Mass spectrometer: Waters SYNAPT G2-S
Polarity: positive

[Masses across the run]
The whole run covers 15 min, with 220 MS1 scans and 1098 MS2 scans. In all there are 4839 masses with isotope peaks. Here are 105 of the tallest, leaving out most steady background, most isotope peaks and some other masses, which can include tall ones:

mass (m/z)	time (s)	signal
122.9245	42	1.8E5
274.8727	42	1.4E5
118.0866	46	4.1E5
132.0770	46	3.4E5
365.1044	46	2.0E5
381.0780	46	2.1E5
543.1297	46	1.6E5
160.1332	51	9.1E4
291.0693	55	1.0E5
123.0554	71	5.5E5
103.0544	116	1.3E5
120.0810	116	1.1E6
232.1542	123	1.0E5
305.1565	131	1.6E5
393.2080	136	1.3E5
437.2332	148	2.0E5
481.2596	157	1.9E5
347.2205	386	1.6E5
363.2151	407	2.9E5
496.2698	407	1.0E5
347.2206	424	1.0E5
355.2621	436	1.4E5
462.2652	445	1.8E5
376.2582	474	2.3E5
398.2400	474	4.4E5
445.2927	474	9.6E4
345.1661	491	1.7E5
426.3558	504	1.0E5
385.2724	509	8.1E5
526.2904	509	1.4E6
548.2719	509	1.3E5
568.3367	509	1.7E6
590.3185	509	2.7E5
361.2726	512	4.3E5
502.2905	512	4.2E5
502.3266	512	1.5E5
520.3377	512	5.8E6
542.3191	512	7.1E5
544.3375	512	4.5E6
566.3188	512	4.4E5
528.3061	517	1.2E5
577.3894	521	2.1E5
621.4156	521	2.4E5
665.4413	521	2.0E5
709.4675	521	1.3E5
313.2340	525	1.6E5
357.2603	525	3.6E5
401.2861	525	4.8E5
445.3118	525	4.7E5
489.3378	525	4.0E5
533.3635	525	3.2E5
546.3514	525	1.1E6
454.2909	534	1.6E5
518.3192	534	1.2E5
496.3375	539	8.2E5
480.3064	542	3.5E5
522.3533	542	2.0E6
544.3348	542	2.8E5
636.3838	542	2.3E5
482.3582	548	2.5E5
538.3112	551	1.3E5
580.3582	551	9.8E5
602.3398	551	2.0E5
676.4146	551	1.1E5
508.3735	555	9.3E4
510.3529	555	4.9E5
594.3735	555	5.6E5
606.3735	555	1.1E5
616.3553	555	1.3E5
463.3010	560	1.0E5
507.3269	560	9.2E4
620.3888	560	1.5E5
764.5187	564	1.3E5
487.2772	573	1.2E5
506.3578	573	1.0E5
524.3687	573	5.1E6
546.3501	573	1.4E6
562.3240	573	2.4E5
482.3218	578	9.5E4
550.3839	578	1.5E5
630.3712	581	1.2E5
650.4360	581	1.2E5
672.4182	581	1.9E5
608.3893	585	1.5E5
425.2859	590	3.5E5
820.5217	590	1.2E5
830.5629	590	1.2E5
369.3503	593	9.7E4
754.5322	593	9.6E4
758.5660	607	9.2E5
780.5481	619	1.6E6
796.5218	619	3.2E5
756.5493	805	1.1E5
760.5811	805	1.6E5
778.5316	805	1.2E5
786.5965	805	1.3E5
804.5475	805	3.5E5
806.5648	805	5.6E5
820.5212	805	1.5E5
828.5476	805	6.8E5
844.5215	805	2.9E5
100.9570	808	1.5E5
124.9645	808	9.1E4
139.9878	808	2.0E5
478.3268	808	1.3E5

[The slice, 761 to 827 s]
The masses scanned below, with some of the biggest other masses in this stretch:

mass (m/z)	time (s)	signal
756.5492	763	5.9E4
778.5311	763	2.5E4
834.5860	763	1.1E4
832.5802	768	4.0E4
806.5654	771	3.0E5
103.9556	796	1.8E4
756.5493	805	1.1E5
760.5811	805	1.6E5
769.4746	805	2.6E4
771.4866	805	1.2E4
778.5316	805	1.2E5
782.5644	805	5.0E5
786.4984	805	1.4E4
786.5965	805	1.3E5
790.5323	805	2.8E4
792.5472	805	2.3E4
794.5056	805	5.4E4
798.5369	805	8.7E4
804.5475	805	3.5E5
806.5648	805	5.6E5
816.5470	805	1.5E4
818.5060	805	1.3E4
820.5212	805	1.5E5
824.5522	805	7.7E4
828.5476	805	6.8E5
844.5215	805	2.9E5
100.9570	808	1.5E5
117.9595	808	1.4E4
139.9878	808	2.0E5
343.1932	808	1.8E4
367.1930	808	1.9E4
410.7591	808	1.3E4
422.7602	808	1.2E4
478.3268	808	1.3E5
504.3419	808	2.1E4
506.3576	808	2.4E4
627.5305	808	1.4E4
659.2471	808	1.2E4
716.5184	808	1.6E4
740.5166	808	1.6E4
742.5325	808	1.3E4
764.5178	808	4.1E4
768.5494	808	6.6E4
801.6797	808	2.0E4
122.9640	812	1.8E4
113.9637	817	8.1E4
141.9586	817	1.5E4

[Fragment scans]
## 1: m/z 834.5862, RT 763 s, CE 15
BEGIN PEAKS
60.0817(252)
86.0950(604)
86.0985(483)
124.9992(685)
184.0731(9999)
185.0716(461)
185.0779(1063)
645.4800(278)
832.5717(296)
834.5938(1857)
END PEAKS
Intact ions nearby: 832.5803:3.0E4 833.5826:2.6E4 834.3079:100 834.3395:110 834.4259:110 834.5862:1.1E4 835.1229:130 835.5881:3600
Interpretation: Likely the lipid PC 40:7 (C48H82NO8P, [M+H]+). What was isolated is the M+2 isotope of that ion. Estimated probability 0.89.

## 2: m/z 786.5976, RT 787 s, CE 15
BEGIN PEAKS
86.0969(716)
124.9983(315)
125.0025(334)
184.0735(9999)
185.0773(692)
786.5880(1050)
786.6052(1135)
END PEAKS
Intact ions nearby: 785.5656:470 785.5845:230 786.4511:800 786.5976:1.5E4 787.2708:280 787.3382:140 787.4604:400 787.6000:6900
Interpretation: [M+H]+ of PC 36:2, C44H84NO8P (rule-based lipid annotation).
Peaks: 786.6052 = precursor; 184.0735 = C5H15NO4P+; 86.0969 = C5H12N+

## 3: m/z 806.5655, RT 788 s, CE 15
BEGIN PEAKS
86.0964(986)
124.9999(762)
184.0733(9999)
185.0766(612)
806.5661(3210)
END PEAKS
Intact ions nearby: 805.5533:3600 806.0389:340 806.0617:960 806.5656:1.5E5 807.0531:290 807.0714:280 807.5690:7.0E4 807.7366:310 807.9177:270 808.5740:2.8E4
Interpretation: Fragments are those of a phosphatidylcholine. Mass fits PC 38:6, C46H80NO8P, as [M+H]+.
Peaks: 806.5661 = precursor; 184.0733 = C5H15NO4P+; 124.9999 = C2H6O4P+; 86.0964 = C5H12N+

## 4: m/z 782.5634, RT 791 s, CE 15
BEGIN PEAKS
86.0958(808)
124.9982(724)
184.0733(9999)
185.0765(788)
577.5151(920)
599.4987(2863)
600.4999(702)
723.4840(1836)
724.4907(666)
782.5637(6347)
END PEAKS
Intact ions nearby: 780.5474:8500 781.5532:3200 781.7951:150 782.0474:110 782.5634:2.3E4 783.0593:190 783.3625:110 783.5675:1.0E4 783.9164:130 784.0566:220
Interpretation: Composition C42H82NNaO8P+; not identified further. Estimated probability 0.97.
Peaks: 782.5637 = precursor; 724.4907 = C38H72NNaO8P+ (loss of C4H10); 577.5151 = C35H70NaO4+; 86.0958 = C5H12N+

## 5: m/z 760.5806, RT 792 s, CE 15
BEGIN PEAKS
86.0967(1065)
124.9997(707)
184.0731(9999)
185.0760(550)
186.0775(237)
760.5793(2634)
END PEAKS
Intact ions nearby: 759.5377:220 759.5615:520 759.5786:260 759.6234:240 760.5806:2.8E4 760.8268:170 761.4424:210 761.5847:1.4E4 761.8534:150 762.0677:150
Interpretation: Elutes with scan 4, and together they fit one molecule, C42H82NO8P, as [M+Na]+ there and [M+H]+ here. Level 3: PC 34:1 | C42H82NO8P | [M+H]+. Only the total of carbons and double bonds is known.
Peaks: 760.5793 = precursor; 184.0731 = C5H15NO4P+; 124.9997 = C2H6O4P+; 86.0967 = C5H12N+

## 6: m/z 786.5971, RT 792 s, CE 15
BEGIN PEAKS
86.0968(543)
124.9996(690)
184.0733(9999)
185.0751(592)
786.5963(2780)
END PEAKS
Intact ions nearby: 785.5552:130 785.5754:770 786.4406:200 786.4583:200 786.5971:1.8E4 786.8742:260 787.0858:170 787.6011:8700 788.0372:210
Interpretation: [M+H]+ of PC 36:2, C44H84NO8P (rule-based lipid annotation).
Peaks: 786.5963 = precursor; 184.0733 = C5H15NO4P+; 124.9996 = C2H6O4P+; 86.0968 = C5H12N+

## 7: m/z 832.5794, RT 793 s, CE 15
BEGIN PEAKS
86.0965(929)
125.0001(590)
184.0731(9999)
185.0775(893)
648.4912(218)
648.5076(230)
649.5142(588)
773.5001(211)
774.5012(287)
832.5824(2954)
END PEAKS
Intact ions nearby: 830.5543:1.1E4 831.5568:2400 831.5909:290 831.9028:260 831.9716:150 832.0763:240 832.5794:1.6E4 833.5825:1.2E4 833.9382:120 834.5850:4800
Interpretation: Lipid: PC 40:7 (C48H82NO8P, [M+H]+).
Peaks: 832.5824 = precursor; 184.0731 = C5H15NO4P+; 125.0001 = C2H6O4P+; 86.0965 = C5H12N+

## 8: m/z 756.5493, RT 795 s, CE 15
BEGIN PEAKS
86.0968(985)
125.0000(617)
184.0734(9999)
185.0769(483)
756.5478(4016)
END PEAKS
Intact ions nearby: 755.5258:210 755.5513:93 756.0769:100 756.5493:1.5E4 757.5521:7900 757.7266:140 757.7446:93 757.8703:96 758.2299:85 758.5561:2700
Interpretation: Fragments are those of a phosphatidylcholine. Mass fits PC 34:3, C42H78NO8P, as [M+H]+.
Peaks: 756.5478 = precursor; 184.0734 = C5H15NO4P+; 125.0000 = C2H6O4P+; 86.0968 = C5H12N+

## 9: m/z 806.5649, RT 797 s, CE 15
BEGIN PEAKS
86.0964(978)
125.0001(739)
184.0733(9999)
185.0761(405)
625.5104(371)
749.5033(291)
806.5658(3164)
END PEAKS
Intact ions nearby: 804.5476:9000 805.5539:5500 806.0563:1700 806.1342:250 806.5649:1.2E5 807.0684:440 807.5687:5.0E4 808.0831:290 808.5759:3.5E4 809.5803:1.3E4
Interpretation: Lipid: PC 38:6 (C46H80NO8P, [M+H]+). Only the total of carbons and double bonds is known.
Peaks: 806.5658 = precursor; 184.0733 = C5H15NO4P+; 125.0001 = C2H6O4P+; 86.0964 = C5H12N+

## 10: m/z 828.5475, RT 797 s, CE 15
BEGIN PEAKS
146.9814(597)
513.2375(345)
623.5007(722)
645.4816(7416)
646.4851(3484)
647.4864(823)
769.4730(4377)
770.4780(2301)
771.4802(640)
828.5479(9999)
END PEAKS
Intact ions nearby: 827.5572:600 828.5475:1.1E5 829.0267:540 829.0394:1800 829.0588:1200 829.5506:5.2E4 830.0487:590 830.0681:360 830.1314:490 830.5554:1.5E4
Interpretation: Appears at about the same time as scan 9, and the two masses fit one molecule, C46H80NO8P, as [M+H]+ there and [M+Na]+ here. That would make the ion C46H80NNaO8P+.
Peaks: 770.4780 = C42H70NNaO8P+ (loss of C4H10); 513.2375 = C27H39NaO6P+; 146.9814 = C2H5NaO4P+

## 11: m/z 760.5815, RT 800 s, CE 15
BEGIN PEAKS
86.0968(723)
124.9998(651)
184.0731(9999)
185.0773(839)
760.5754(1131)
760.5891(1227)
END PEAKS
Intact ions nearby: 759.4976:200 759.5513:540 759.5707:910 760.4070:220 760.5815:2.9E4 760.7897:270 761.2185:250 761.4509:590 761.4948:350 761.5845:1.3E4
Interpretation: Appears at about the same time as scan 4, and the two masses fit one molecule, C42H82NO8P, as [M+Na]+ there and [M+H]+ here. [M+H]+ of PC 34:1, C42H82NO8P (rule-based lipid annotation).
Peaks: 760.5891 = precursor; 184.0731 = C5H15NO4P+; 124.9998 = C2H6O4P+; 86.0968 = C5H12N+

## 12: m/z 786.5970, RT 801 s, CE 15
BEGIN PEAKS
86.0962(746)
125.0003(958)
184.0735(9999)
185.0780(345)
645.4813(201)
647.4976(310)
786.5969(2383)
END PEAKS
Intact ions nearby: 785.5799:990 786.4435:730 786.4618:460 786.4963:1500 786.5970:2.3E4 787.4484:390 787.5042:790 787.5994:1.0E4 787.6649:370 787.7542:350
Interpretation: phosphatidylcholine; PC 36:2; C44H84NO8P; [M+H]+. Sum composition; the individual chains are not resolved.
Peaks: 786.5969 = precursor; 184.0735 = C5H15NO4P+; 125.0003 = C2H6O4P+; 86.0962 = C5H12N+

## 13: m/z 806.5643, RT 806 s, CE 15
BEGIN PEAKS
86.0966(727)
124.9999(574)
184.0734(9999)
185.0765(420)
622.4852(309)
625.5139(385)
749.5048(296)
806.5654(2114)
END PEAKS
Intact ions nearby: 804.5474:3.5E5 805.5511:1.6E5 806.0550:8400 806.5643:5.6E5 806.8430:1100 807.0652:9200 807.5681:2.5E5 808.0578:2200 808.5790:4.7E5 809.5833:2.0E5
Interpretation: PC 38:6, C46H80NO8P, [M+H]+; phosphatidylcholine by its class-specific fragments.
Peaks: 806.5654 = precursor; 184.0734 = C5H15NO4P+; 124.9999 = C2H6O4P+; 86.0966 = C5H12N+

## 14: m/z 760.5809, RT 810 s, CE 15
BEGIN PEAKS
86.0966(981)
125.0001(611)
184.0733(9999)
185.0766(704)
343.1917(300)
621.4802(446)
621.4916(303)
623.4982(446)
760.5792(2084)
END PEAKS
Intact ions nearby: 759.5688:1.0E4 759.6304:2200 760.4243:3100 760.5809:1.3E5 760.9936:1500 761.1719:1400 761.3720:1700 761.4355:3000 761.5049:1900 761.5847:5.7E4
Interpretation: This mass peaks at the same time as that of scan 4, and the two masses fit one molecule, C42H82NO8P, as [M+Na]+ there and [M+H]+ here. Fragments are those of a phosphatidylcholine. Mass fits PC 34:1, C42H82NO8P, as [M+H]+.
Peaks: 760.5792 = precursor; 184.0733 = C5H15NO4P+; 125.0001 = C2H6O4P+; 86.0966 = C5H12N+

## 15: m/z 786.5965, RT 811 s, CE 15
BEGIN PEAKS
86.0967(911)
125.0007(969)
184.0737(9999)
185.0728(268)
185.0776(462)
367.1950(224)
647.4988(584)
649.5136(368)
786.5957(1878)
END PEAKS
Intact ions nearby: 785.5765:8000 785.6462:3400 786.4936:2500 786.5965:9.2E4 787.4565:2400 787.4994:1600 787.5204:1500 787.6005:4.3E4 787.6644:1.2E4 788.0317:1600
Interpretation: Fragments are those of a phosphatidylcholine. Mass fits PC 36:2, C44H84NO8P, as [M+H]+.
Peaks: 786.5957 = precursor; 647.4988 = C36H72O7P+ (loss of C8H13NO); 184.0737 = C5H15NO4P+; 125.0007 = C2H6O4P+; 86.0967 = C5H12N+

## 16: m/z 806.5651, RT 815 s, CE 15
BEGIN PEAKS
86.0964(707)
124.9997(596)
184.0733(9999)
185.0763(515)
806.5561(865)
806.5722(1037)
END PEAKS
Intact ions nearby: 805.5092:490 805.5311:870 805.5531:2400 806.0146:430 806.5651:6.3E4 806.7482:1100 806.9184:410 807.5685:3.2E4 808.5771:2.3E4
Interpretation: [M+H]+ of PC 38:6, C46H80NO8P. Estimated probability 0.97.
Peaks: 806.5722 = precursor; 184.0733 = C5H15NO4P+; 124.9997 = C2H6O4P+; 86.0964 = C5H12N+

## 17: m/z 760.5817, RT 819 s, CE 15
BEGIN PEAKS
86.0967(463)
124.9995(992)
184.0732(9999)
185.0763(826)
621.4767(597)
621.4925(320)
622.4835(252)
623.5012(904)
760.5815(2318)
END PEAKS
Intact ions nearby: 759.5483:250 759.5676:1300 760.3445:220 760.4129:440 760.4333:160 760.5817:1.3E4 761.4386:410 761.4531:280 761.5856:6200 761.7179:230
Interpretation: This mass peaks at the same time as that of scan 4, and together they fit one molecule, C42H82NO8P, as [M+Na]+ there and [M+H]+ here. PC 34:1, C42H82NO8P, [M+H]+; phosphatidylcholine by its class-specific fragments.
Peaks: 760.5815 = precursor; 184.0732 = C5H15NO4P+; 124.9995 = C2H6O4P+; 86.0967 = C5H12N+

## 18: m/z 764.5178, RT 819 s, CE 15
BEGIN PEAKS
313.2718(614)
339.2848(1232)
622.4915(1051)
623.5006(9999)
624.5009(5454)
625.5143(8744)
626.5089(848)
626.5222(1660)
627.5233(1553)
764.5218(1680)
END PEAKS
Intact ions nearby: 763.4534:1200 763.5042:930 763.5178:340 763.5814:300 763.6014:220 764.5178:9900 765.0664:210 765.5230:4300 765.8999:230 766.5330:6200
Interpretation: Level 3: PE 38:6 | C43H74NO8P | [M+H]+.
Peaks: 764.5218 = precursor; 624.5009 = C40H66NO4+ (loss of C3H9O4P)

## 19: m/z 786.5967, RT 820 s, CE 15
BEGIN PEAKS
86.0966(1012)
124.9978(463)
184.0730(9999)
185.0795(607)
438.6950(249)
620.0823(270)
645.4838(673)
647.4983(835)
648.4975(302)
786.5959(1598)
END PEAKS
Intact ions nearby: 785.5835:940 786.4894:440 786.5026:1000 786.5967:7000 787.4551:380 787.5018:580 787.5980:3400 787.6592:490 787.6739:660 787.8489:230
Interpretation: PC 36:2, C44H84NO8P, [M+H]+; phosphatidylcholine by its class-specific fragments.
Peaks: 786.5959 = precursor; 645.4838 = C36H70O7P+ (loss of C8H15NO); 184.0730 = C5H15NO4P+; 86.0966 = C5H12N+

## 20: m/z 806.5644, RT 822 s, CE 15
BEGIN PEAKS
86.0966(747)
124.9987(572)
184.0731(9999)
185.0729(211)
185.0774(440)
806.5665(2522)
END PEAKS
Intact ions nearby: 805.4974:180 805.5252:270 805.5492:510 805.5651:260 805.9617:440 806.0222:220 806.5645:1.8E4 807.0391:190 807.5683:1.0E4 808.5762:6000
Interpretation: phosphatidylcholine; PC 38:6; C46H80NO8P; [M+H]+.
Peaks: 806.5665 = precursor; 184.0731 = C5H15NO4P+; 86.0966 = C5H12N+

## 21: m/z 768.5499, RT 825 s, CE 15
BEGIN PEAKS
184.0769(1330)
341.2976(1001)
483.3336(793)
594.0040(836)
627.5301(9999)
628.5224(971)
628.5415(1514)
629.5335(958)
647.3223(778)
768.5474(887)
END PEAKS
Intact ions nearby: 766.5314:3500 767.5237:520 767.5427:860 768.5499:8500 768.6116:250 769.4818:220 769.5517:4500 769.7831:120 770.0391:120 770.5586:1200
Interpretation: Composition C43H79NO8P+; not identified further. Estimated probability 0.98.
Peaks: 768.5474 = precursor; 628.5415 = C37H75NO4P+ (loss of C6H4O4); 184.0769 = C12H10NO+

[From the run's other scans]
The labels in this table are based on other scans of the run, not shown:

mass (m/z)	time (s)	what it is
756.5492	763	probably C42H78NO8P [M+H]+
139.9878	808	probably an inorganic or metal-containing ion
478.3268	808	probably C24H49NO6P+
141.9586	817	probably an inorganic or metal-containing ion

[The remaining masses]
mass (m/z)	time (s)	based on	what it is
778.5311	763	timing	probably [M+Na]+ of the molecule that gives 756.5492 (C42H78NO8P)
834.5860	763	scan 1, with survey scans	probably an isotope peak of 832.5802
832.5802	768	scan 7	PC 40:7, C48H82NO8P [M+H]+
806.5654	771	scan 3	PC 38:6, C46H80NO8P [M+H]+
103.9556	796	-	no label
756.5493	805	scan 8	PC 34:3, C42H78NO8P [M+H]+
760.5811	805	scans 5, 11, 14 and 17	PC 34:1, C42H82NO8P [M+H]+
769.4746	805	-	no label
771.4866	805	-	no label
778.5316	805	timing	probably [M+Na]+ of the molecule that gives 756.5493 (PC 34:3)
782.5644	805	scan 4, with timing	probably [M+Na]+ of the molecule that gives 760.5811 (PC 34:1)
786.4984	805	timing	probably [M+Na]+ of the molecule that gives 764.5178 (PE 38:6)
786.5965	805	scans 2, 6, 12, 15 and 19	PC 36:2, C44H84NO8P [M+H]+
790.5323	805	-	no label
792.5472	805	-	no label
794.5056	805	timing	probably [M+K]+ of the molecule that gives 756.5493 (PC 34:3)
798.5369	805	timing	probably [M+K]+ of the molecule that gives 760.5811 (PC 34:1)
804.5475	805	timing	probably [M+2Na-H]+ of the molecule that gives 760.5811 (PC 34:1)
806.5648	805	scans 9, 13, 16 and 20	PC 38:6, C46H80NO8P [M+H]+
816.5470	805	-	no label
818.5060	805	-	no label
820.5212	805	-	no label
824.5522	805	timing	probably [M+K]+ of the molecule that gives 786.5965 (PC 36:2)
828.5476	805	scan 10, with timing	probably [M+Na]+ of the molecule that gives 806.5648 (PC 38:6)
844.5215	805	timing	probably [M+K]+ of the molecule that gives 806.5648 (PC 38:6)
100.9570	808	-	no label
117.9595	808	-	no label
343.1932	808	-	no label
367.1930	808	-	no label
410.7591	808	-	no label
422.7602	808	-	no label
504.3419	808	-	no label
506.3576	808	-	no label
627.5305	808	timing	probably an in-source fragment of the molecule that gives 768.5494 (C43H79NO8P+)
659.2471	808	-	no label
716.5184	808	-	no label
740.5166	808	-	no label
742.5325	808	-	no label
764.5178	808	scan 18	PE 38:6, C43H74NO8P [M+H]+
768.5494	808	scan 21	C43H79NO8P+
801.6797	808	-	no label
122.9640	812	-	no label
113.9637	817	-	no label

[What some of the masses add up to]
- At 763 s, 2 masses probably come from one molecule, C42H78NO8P: 756.5492 [M+H]+ and 778.5311 [M+Na]+.
- At 805 s, 3 masses probably come from one molecule, PC 38:6 (C46H80NO8P): 806.5648 [M+H]+, 828.5476 [M+Na]+ and 844.5215 [M+K]+.
- At 805 s, 4 masses probably come from one molecule, PC 34:1 (C42H82NO8P): 760.5811 [M+H]+, 782.5644 [M+Na]+, 798.5369 [M+K]+ and 804.5475 [M+2Na-H]+.
- At 805 s, 2 masses probably come from one molecule, PC 36:2 (C44H84NO8P): 786.5965 [M+H]+ and 824.5522 [M+K]+.
- At 805 s, 3 masses probably come from one molecule, PC 34:3 (C42H78NO8P): 756.5493 [M+H]+, 778.5316 [M+Na]+ and 794.5056 [M+K]+.
- At 808 s, 2 masses probably come from one molecule, PE 38:6 (C43H74NO8P): 764.5178 [M+H]+ and 786.4984 [M+Na]+.